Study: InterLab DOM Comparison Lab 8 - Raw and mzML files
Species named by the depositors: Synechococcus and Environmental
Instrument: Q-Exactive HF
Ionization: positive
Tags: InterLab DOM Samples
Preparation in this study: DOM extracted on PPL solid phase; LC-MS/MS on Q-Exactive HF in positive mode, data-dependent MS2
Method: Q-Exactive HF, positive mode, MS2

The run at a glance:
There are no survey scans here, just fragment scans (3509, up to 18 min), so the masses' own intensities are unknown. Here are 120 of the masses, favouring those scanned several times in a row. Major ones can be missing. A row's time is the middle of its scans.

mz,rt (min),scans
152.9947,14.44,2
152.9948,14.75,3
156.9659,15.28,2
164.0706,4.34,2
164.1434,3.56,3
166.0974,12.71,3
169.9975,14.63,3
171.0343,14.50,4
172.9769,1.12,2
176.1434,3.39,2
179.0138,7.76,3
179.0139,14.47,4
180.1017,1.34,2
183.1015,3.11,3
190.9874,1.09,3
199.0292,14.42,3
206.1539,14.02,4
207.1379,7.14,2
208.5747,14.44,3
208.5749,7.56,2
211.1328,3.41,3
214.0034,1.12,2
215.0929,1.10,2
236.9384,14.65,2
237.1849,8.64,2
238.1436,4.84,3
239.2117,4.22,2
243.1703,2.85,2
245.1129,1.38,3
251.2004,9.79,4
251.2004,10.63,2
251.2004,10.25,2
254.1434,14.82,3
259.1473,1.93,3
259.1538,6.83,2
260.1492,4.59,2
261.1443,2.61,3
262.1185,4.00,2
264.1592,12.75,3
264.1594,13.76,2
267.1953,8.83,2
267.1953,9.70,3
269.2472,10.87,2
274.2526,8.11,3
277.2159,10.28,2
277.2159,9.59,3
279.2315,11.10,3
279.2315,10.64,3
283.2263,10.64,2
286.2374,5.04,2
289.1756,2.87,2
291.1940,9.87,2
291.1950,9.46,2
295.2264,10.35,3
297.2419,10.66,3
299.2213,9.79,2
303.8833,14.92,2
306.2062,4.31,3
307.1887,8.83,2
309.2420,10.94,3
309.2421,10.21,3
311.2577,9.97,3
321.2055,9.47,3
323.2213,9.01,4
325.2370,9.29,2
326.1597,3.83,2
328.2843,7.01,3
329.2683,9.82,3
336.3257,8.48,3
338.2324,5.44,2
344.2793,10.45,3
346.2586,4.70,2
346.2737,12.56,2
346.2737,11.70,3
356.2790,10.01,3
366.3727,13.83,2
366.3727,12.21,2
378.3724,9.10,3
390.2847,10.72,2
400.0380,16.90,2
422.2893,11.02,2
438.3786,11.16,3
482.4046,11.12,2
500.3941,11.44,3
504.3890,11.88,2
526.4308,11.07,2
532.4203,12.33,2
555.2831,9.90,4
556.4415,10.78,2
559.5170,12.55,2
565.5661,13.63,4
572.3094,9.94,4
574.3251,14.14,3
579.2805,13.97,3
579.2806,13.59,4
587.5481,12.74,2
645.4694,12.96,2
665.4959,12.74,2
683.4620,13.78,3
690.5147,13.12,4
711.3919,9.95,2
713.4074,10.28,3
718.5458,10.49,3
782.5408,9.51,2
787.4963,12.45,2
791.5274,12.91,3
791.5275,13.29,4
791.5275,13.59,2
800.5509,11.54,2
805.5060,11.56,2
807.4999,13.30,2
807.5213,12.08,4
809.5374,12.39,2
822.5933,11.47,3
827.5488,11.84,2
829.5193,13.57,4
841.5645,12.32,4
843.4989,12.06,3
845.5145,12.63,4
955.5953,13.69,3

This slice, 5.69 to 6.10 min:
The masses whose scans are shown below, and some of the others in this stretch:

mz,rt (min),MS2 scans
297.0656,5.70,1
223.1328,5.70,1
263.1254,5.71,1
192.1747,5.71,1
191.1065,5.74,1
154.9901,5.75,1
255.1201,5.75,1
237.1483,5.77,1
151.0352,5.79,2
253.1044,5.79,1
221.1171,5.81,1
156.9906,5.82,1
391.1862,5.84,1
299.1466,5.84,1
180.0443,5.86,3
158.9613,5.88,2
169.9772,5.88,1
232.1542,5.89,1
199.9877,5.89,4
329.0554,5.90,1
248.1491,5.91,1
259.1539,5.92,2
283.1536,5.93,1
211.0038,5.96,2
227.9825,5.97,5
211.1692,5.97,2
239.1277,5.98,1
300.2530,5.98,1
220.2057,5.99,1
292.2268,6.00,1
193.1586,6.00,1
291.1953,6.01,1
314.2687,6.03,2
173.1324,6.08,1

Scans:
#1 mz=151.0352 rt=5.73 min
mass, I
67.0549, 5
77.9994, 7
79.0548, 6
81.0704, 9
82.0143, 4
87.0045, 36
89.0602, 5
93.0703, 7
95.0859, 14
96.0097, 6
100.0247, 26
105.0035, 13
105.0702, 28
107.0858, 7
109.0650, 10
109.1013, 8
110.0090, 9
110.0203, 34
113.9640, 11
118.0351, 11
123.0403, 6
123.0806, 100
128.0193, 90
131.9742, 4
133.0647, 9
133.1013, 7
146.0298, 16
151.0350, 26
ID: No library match. No formula scored well. Small ions: 79.0548 C6H7+.

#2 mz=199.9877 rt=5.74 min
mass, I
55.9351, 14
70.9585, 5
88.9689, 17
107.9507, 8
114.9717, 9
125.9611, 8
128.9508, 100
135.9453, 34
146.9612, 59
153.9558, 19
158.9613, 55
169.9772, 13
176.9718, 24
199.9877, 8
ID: Reads as inorganic or metal-containing ion.

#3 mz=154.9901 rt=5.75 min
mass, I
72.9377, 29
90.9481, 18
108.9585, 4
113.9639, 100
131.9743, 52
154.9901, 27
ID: Reads as inorganic or metal-containing ion.

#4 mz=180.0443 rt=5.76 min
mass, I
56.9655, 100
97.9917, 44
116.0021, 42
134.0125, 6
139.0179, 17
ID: Likely calcium adduct ion: CaC6H10N3O+.

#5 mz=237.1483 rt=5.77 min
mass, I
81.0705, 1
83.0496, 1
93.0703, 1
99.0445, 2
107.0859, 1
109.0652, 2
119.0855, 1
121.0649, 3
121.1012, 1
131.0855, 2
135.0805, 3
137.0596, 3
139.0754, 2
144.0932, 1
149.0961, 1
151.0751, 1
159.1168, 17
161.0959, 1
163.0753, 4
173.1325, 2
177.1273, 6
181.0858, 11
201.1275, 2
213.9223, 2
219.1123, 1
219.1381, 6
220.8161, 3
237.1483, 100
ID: Ion formula C14H21O3+; adduct and structure open.
Peak assignments: 81.0705 C6H9+ | 83.0496 C5H7O+ | 93.0703 C7H9+ | 99.0445 C5H7O2+ | 107.0859 C8H11+ | 109.0652 C7H9O+ | 119.0855 C9H11+ | 121.0649 C8H9O+ | 121.1012 C9H13+ | 131.0855 C10H11+ | 135.0805 C9H11O+ | 137.0596 C8H9O2+ | 139.0754 C8H11O2+ | 149.0961 C10H13O+ | 151.0751 C9H11O2+ | 159.1168 C12H15+ | 161.0959 C11H13O+ | 163.0753 C10H11O2+ | 173.1325 C13H17+ | 177.1273 C12H17O+ | 181.0858 C10H13O3+ | 201.1275 C14H17O+ | 219.1381 C14H19O2+ | 237.1483 C14H21O3+ (precursor)

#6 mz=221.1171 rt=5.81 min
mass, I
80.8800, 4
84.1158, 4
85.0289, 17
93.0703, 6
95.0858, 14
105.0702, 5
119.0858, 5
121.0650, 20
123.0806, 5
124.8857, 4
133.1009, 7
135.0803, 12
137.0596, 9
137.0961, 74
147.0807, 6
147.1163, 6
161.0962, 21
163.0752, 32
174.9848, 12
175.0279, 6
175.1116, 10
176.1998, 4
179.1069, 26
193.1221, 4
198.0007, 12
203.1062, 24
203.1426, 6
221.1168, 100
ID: Ion formula C13H17O3+; adduct and structure open.
Peak assignments: 85.0289 C4H5O2+ | 93.0703 C7H9+ | 95.0858 C7H11+ | 105.0702 C8H9+ | 119.0858 C9H11+ | 121.0650 C8H9O+ | 123.0806 C8H11O+ | 133.1009 C10H13+ | 135.0803 C9H11O+ | 137.0596 C8H9O2+ | 137.0961 C9H13O+ | 147.0807 C10H11O+ | 147.1163 C11H15+ | 161.0962 C11H13O+ | 163.0752 C10H11O2+ | 175.1116 C12H15O+ | 179.1069 C11H15O2+ | 193.1221 C12H17O2+ | 203.1062 C13H15O2+ | 221.1168 C13H17O3+ (precursor)

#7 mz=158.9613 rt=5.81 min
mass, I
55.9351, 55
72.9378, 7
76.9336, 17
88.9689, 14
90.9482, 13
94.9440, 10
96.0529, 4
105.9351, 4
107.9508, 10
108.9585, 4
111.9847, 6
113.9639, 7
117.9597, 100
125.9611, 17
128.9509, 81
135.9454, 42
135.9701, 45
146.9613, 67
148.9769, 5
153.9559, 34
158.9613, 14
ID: Reads as salt cluster ion.

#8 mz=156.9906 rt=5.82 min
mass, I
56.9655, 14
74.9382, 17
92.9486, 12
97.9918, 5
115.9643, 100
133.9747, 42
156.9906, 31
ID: Reads as inorganic or metal-containing ion.

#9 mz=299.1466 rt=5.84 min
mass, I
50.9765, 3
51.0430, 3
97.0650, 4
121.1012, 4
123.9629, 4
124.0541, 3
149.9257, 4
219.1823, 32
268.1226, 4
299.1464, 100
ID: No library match. No formula scored well. Small ions: 121.1012 C9H13+, 97.0650 C6H9O+.

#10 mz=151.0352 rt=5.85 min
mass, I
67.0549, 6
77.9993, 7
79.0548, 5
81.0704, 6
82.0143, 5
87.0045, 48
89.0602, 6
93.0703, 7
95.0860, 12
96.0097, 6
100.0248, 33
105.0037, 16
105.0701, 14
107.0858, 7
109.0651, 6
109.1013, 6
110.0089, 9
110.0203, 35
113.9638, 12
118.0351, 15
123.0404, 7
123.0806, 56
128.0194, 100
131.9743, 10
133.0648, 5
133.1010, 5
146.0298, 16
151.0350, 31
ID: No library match. No formula scored well. Small ions: 79.0548 C6H7+.

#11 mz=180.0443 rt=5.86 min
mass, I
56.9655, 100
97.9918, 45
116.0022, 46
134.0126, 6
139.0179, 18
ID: Likely calcium adduct ion: CaC6H10N3O+.

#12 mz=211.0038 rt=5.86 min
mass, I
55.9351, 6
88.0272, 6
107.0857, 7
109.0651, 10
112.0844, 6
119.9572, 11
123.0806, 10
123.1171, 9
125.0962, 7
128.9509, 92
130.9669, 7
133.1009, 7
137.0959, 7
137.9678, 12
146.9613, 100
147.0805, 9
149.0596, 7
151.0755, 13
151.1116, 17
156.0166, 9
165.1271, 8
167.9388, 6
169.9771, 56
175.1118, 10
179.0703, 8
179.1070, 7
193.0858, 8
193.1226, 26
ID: Likely iron adduct ion: FeC6H9N3O2+.

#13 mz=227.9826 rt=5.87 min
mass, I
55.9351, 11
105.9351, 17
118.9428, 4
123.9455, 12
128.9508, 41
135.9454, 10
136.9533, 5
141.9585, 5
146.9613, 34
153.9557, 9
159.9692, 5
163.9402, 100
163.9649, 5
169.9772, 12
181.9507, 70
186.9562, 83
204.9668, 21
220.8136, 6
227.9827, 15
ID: Reads as inorganic or metal-containing ion.

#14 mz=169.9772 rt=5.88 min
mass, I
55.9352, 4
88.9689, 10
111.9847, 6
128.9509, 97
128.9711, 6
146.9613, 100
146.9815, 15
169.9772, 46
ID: Reads as inorganic or metal-containing ion.

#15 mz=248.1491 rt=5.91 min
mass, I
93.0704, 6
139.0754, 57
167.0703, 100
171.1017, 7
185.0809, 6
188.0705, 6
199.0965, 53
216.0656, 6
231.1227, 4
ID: Likely formula C11H18O5 ([M+NH4]+, ion C11H22NO5+). Likely class: Keto acids and derivatives.
Peak assignments: 93.0704 C7H9+ | 139.0754 C8H11O2+ | 167.0703 C9H11O3+ | 171.1017 C9H15O3+ | 185.0809 C9H13O4+ | 199.0965 C10H15O4+ | 231.1227 C11H19O5+

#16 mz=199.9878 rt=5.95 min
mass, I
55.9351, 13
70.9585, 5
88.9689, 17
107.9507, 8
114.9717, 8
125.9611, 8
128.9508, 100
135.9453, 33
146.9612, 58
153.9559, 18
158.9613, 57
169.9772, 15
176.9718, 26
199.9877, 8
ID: Reads as inorganic or metal-containing ion.

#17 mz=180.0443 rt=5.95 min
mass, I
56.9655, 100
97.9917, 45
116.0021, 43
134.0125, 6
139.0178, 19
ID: Likely calcium adduct ion: CaC6H10N3O+.

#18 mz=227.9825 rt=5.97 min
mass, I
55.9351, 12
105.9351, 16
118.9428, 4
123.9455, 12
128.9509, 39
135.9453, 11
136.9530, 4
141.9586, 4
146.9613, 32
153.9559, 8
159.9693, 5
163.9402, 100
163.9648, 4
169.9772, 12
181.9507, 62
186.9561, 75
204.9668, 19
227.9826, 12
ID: Reads as inorganic or metal-containing ion.

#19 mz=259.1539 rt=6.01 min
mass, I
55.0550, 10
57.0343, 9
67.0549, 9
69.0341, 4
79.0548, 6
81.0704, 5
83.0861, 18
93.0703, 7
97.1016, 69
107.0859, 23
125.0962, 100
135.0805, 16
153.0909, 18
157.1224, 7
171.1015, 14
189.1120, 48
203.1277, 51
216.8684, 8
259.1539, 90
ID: Level 3: related to the [M+H]+ ion of Diethyl 2-methyl-3-oxosuccinate, CCOC(=O)C(=O)C(C)C(=O)OCC, with +C4H8 (+56.0626 Da). So [M+H]+ of C13H22O5. The scaffold is a hypothesis.
Peak assignments: 55.0550 C4H7+ | 57.0343 C3H5O+ | 67.0549 C5H7+ | 69.0341 C4H5O+ | 79.0548 C6H7+ | 81.0704 C6H9+ | 83.0861 C6H11+ | 93.0703 C7H9+ | 97.1016 C7H13+ | 107.0859 C8H11+ | 125.0962 C8H13O+ | 135.0805 C9H11O+ | 153.0909 C9H13O2+ | 157.1224 C9H17O2+ | 203.1277 C10H19O4+ | 259.1539 C13H23O5+ (precursor)

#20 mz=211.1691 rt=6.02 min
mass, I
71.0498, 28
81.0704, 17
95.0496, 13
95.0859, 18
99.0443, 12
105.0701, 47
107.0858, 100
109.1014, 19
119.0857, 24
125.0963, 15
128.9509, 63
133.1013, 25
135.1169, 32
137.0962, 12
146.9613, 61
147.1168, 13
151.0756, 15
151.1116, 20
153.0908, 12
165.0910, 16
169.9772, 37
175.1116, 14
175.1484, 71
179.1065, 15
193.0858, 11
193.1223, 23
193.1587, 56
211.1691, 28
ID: Likely formula C13H22O2 ([M+H]+, ion C13H23O2+).
Peak assignments: 71.0498 C4H7O+ | 81.0704 C6H9+ | 95.0496 C6H7O+ | 95.0859 C7H11+ | 99.0443 C5H7O2+ | 105.0701 C8H9+ | 107.0858 C8H11+ | 109.1014 C8H13+ | 125.0963 C8H13O+ | 133.1013 C10H13+ | 135.1169 C10H15+ | 137.0962 C9H13O+ | 147.1168 C11H15+ | 151.1116 C10H15O+ | 153.0908 C9H13O2+ | 175.1484 C13H19+ | 193.1587 C13H21O+ | 211.1691 C13H23O2+ (precursor)

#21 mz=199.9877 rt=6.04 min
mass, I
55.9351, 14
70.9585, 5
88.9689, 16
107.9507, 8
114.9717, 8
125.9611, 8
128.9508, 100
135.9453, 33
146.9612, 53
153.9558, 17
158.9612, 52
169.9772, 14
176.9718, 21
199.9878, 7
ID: Reads as inorganic or metal-containing ion.

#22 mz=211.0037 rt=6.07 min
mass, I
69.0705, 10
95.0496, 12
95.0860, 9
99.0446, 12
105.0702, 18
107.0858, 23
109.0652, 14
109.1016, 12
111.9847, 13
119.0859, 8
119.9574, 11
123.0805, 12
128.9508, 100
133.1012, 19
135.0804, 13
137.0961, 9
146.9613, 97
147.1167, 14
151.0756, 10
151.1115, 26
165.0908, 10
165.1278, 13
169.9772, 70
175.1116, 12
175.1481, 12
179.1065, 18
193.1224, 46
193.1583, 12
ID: Likely iron adduct ion: FeC6H9N3O2+.

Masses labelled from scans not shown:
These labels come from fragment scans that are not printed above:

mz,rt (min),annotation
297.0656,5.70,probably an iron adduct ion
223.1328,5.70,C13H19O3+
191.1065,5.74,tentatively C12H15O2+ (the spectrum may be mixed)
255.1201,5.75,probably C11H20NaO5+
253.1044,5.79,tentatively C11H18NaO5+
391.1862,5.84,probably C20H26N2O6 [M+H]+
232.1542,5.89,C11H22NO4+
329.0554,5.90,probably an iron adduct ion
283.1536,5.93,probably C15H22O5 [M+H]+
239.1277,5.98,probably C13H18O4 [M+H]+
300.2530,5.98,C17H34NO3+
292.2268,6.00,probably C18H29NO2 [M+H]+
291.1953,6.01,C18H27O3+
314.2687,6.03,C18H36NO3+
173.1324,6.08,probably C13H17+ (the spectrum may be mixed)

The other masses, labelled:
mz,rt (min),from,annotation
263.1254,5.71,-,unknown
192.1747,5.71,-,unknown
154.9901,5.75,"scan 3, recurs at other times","probably an inorganic or metal-containing ion (perhaps background, or a peak's tail)"
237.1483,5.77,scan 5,C14H21O3+
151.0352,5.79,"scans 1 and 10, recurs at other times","unknown (perhaps background, or a peak's tail)"
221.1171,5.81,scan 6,C13H17O3+
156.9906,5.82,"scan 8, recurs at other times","probably an inorganic or metal-containing ion (perhaps background, or a peak's tail)"
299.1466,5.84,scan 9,unknown
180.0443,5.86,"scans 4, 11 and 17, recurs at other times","probably a calcium adduct ion (perhaps background, or a peak's tail)"
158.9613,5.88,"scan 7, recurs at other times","probably a salt cluster ion (perhaps background, or a peak's tail)"
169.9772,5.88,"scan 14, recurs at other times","probably an inorganic or metal-containing ion (perhaps background, or a peak's tail)"
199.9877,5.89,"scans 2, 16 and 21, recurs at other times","probably an inorganic or metal-containing ion (perhaps background, or a peak's tail)"
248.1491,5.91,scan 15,probably C11H18O5 [M+NH4]+
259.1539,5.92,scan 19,probably C13H22O5 [M+H]+
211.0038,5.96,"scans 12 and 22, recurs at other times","probably an iron adduct ion (perhaps background, or a peak's tail)"
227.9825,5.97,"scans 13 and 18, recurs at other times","probably an inorganic or metal-containing ion (perhaps background, or a peak's tail)"
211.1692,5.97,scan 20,probably C13H22O2 [M+H]+
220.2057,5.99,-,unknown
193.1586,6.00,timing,probably [M+H-H2O]+ of the molecule that gives 211.1692 (C13H22O2)

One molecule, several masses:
- At 5.97 min, 2 masses probably come from one molecule, C13H22O2: 211.1692 [M+H]+ and 193.1586 [M+H-H2O]+.